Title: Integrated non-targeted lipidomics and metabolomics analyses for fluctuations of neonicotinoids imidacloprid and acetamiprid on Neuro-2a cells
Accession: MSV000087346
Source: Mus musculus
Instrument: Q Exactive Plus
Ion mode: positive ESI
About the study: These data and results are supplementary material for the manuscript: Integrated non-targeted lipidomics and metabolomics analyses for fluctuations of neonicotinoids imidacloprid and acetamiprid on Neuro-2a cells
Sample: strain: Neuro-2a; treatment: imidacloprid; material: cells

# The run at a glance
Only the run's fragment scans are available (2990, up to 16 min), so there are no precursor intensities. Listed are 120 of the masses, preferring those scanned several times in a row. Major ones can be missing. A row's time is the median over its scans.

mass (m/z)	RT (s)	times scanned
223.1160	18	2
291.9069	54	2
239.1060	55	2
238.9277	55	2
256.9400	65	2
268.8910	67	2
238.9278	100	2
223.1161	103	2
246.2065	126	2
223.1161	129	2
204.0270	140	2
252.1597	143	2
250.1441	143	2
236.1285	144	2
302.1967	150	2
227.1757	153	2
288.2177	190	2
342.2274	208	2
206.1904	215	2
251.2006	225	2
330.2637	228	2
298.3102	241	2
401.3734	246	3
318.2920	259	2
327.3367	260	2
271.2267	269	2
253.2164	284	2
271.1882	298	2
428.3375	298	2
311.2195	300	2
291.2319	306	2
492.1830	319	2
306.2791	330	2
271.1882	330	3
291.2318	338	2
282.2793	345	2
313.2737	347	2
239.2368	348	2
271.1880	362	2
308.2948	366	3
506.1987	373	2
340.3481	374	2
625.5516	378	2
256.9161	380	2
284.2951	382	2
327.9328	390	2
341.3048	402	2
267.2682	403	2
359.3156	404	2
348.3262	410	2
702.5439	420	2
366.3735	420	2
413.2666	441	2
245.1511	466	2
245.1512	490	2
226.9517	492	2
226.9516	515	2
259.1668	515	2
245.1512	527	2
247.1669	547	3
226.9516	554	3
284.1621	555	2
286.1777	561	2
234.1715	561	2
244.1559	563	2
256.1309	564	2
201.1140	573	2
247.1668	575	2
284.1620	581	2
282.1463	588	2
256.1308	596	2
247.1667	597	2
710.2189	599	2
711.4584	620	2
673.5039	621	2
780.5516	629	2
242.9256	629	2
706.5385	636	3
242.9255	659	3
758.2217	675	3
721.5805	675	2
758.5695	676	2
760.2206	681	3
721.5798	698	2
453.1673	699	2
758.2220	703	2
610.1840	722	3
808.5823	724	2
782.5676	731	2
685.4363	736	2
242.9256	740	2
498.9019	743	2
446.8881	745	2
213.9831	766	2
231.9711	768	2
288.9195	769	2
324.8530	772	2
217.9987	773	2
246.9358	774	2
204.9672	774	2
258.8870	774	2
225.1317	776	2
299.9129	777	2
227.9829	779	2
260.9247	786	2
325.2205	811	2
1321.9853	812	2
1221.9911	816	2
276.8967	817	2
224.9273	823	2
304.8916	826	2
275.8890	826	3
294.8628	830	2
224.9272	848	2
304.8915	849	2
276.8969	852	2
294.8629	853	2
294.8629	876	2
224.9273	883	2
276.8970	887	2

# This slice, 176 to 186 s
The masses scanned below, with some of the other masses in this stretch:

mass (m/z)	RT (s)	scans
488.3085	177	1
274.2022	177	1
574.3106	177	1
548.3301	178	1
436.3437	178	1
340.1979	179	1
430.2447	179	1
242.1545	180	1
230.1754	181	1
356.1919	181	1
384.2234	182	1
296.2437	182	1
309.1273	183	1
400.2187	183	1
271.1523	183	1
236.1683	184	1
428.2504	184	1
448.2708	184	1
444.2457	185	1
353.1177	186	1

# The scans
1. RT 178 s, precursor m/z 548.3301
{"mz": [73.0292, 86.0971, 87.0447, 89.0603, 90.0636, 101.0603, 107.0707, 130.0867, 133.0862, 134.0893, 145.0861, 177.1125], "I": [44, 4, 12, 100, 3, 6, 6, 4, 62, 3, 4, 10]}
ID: Fragments: 133.0862 C6H13O3+, 89.0603 C4H9O2+, 73.0292 C3H5O2+. Likely formula C23H46O13 ([M+NH4]+, ion C23H50NO13+). Confidence 0.83.
Candidates for C23H46O13 [M+NH4]+, with the chance of each:
  O=C(O)CCOCCOCCOCCOCCOCCOCCOCCOCCOCCOCCO (24%)
  COC(=O)COCCOCCOCCOCCOCCOCCOCCOCCOCCOCCO (19%)
  other (57%)

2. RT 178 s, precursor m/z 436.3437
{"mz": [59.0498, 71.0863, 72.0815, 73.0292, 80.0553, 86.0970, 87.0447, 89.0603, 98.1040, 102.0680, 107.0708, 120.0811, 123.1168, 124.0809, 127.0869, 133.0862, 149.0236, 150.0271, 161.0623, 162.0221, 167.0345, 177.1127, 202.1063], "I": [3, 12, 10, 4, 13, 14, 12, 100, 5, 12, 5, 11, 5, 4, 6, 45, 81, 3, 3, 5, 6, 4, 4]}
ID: Likely formula C26H42O4 ([M+NH4]+, ion C26H46NO4+). This scan alone may not settle the call. Confidence 0.77.

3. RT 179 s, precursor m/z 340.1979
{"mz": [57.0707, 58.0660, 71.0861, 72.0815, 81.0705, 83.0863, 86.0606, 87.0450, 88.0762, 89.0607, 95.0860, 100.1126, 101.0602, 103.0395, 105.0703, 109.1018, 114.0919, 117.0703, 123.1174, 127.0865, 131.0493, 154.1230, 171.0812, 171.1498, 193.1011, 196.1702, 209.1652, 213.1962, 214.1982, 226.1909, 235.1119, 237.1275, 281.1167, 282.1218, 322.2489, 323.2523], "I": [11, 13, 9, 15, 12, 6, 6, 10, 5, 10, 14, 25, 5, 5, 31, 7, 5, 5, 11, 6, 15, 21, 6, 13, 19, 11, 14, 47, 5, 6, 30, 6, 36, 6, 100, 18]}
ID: Tentative composition C15H26N5O4+. The call may need more than this one scan. Confidence 0.52.

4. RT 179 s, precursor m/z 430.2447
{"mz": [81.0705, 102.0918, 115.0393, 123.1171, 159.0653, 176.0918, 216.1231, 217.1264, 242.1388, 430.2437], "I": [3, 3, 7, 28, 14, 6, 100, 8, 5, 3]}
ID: Assigned product ions: 216.1231 C10H18NO4+, 123.1171 C9H15+. [M+H]+ of C21H35NO8, probably COC(=O)CCC(=O)OCCN1C(C)(C)CC(OC(=O)CCC(=O)OC)CC1(C)C. Confidence 0.78. Class: Carboxylic acids and derivatives.
Candidates for C21H35NO8 [M+H]+, with the chance of each:
  COC(=O)CCC(=O)OCCN1C(C)(C)CC(OC(=O)CCC(=O)OC)CC1(C)C (78%)
  other (22%)

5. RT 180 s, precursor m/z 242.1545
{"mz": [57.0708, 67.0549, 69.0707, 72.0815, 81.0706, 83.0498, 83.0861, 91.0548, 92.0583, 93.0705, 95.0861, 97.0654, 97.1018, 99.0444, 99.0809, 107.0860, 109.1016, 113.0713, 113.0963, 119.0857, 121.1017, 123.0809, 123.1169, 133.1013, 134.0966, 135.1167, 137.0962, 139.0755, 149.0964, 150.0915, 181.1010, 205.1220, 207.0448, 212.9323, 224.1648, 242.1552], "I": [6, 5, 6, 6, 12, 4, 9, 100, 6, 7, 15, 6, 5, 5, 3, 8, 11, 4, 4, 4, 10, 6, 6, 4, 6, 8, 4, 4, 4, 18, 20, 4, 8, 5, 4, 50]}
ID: Assigned ions: 181.1010 C14H13+, 91.0548 C7H7+. Tentative composition C16H20NO+. Confidence 0.89. Class: Benzene and substituted derivatives.

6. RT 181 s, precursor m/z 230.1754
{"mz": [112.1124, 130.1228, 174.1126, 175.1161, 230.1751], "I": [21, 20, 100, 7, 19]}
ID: Precursor loses C4H8 to 174.1126. [M+H]+ of C12H23NO3, probably Icaridin, CCC(C)OC(=O)N1CCCCC1CCO. Confidence 0.81. Class: Piperidines.
Candidates for C12H23NO3 [M+H]+, with the chance of each:
  Icaridin, CCC(C)OC(=O)N1CCCCC1CCO (81%)
  other (19%)

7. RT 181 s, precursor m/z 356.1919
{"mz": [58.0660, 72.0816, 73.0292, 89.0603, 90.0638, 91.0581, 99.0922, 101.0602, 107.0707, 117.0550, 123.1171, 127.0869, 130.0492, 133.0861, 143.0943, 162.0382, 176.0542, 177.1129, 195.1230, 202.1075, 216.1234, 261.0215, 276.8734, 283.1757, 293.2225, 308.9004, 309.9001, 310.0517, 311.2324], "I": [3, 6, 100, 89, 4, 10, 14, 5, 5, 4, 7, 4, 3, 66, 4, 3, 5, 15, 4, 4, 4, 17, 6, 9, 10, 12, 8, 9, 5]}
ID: Likely formula C14H26O9 ([M+NH4]+, ion C14H30NO9+). Confidence 0.77.
Candidates for C14H26O9 [M+NH4]+, with the chance of each:
  O=C(O)CCOCCOCCOCCOCCOCCC(=O)O (43%)
  other (57%)

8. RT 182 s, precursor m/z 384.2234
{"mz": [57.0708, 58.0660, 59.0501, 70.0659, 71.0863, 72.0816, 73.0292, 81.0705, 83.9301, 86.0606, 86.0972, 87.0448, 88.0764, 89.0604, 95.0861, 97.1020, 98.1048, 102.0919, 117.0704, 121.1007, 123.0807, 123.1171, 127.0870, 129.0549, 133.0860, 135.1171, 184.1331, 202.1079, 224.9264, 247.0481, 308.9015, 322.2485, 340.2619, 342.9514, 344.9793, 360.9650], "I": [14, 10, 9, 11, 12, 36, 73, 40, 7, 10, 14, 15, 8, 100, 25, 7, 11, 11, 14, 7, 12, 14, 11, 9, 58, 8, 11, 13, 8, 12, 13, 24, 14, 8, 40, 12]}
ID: By mass alone: 133.0860 C6H13O3+, 89.0604 C4H9O2+, 81.0705 C6H9+, 73.0292 C3H5O2+, 72.0816 C4H10N+. Often a marker: 133.0860 (polyethylene glycol unit), 89.0604 (polyethylene glycol unit); isomers are possible. Tentative formulas, best first: C16H34NO9+ 0.67. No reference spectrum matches.

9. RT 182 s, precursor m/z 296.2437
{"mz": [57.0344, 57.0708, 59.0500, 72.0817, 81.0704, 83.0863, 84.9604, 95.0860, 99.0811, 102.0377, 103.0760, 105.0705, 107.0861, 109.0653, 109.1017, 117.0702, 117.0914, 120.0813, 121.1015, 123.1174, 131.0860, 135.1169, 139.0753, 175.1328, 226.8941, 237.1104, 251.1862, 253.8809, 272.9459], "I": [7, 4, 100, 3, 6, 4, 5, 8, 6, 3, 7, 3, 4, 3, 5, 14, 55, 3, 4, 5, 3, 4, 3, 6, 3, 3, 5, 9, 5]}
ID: Tentative composition C14H34NO5+. Confidence 0.63.
Candidates for C14H30O5 [M+NH4]+, with the chance of each:
  CCOCC(C)OCC(C)OCC(C)OCC(C)O (6%)
  2-[2-[2-(2-ethoxypropoxy)propoxy]propoxy]propan-1-ol, CCOC(C)COC(C)COC(C)COC(C)CO (4%)
  other (90%)

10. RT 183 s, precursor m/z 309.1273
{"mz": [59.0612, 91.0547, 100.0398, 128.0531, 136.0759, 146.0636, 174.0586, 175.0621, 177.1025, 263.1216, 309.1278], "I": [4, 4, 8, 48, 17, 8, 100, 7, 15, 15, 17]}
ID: Precursor loses CH2O2 to 263.1216. [M+H]+ of C15H20N2O3S, probably benzylpenilloic acid, CC1(C)SC(CNC(=O)Cc2ccccc2)NC1C(=O)O. Confidence 0.77. Class: Carboxylic acids and derivatives.
Candidates for C15H20N2O3S [M+H]+, with the chance of each:
  benzylpenilloic acid, CC1(C)SC(CNC(=O)Cc2ccccc2)NC1C(=O)O (77%)
  other (23%)

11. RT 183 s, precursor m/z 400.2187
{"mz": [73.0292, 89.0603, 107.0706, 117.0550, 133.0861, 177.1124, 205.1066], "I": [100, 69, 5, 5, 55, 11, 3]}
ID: Tentative composition C16H34NO10+. Confidence 0.65.
Candidates for C16H30O10 [M+NH4]+, with the chance of each:
  O=C(O)CCOCCOCCOCCOCCOCCOCCC(=O)O (38%)
  O=COCCOCCOCCOCCOCCOCCOCCOC=O (in silico) (3%)
  other (59%)

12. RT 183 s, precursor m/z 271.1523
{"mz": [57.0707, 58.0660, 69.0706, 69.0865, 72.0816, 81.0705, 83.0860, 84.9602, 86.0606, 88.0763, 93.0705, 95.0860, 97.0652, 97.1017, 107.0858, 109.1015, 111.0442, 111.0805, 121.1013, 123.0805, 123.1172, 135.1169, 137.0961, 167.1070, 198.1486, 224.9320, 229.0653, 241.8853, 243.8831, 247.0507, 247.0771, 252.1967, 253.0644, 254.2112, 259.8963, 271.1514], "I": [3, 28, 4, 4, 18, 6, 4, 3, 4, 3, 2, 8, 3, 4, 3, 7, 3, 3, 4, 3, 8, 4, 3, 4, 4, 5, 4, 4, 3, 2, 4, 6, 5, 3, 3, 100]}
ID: By mass alone: 109.1015 C8H13+, 95.0860 C7H11+, 86.0606 C4H8NO+, 81.0705 C6H9+, 72.0816 C4H10N+. No formula scored well. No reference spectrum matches.

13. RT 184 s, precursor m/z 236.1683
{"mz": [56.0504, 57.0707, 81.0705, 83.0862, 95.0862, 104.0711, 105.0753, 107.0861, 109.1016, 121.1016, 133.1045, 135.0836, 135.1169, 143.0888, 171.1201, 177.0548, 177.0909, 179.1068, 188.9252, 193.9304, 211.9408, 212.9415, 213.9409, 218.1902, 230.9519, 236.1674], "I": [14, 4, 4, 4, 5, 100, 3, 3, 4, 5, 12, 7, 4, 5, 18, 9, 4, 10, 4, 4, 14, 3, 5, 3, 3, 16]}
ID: By mass alone: 104.0711 C4H10NO2+. Tentative formulas, best first: C11H26NO2S+ 0.25. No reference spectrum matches.

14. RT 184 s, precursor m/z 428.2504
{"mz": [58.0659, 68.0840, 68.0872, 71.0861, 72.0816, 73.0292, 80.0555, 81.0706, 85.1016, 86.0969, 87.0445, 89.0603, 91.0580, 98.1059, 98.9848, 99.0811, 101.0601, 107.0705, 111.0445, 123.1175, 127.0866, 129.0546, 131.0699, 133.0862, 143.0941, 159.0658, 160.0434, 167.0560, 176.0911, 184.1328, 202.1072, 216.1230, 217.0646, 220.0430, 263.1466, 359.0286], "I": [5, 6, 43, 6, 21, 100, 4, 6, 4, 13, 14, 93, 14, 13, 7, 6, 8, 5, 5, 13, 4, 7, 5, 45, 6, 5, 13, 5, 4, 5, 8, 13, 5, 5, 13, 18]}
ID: By mass alone: 133.0862 C6H13O3+, 89.0603 C4H9O2+, 87.0445 C4H7O2+, 73.0292 C3H5O2+, 72.0816 C4H10N+. Often a marker: 133.0862 (polyethylene glycol unit), 89.0603 (polyethylene glycol unit); isomers are possible. Tentative formulas, best first: C18H38NO10+ 0.14. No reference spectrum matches.

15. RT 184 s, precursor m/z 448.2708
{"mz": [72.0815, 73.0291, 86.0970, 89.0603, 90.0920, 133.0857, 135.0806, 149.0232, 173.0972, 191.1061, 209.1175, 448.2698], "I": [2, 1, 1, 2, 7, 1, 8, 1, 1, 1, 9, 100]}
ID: Tentative composition C25H38NO6+. Confidence 0.85. Class: Benzene and substituted derivatives.
Candidates for C25H38NO6 [M]+, with the chance of each:
  CC(C)(c1ccc(OCC(O)CO)cc1)c1ccc(OCC(O)C[N+](C)(C)CCO)cc1 (in silico) (17%)
  other (83%)

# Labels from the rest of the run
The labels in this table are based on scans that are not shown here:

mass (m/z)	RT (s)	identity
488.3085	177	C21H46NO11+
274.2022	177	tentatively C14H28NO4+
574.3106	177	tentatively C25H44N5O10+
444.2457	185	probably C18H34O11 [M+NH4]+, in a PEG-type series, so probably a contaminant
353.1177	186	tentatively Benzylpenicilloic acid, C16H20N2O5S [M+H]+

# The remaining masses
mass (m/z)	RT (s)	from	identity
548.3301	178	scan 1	probably C23H46O13 [M+NH4]+
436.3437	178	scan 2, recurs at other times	probably C26H42O4 [M+NH4]+ (perhaps background, or a peak's tail)
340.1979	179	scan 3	tentatively C15H26N5O4+
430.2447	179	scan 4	likely COC(=O)CCC(=O)OCCN1C(C)(C)CC(OC(=O)CCC(=O)OC)CC1(C)C, C21H35NO8 [M+H]+, usually a lab contaminant
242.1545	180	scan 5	tentatively C16H20NO+
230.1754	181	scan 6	likely Icaridin, C12H23NO3 [M+H]+
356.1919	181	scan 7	probably C14H26O9 [M+NH4]+, in a PEG-type series, so probably a contaminant
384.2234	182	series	likely an ethoxylated polymer, one of a series with steps of C2H4O
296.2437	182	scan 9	tentatively C14H34NO5+
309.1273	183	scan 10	likely benzylpenilloic acid, C15H20N2O3S [M+H]+
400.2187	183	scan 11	tentatively C16H34NO10+, in a PEG-type series, so probably a contaminant
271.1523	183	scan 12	not assigned
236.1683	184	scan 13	not assigned
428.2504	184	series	likely an ethoxylated polymer, one of a series with steps of C2H4O
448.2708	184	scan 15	tentatively C25H38NO6+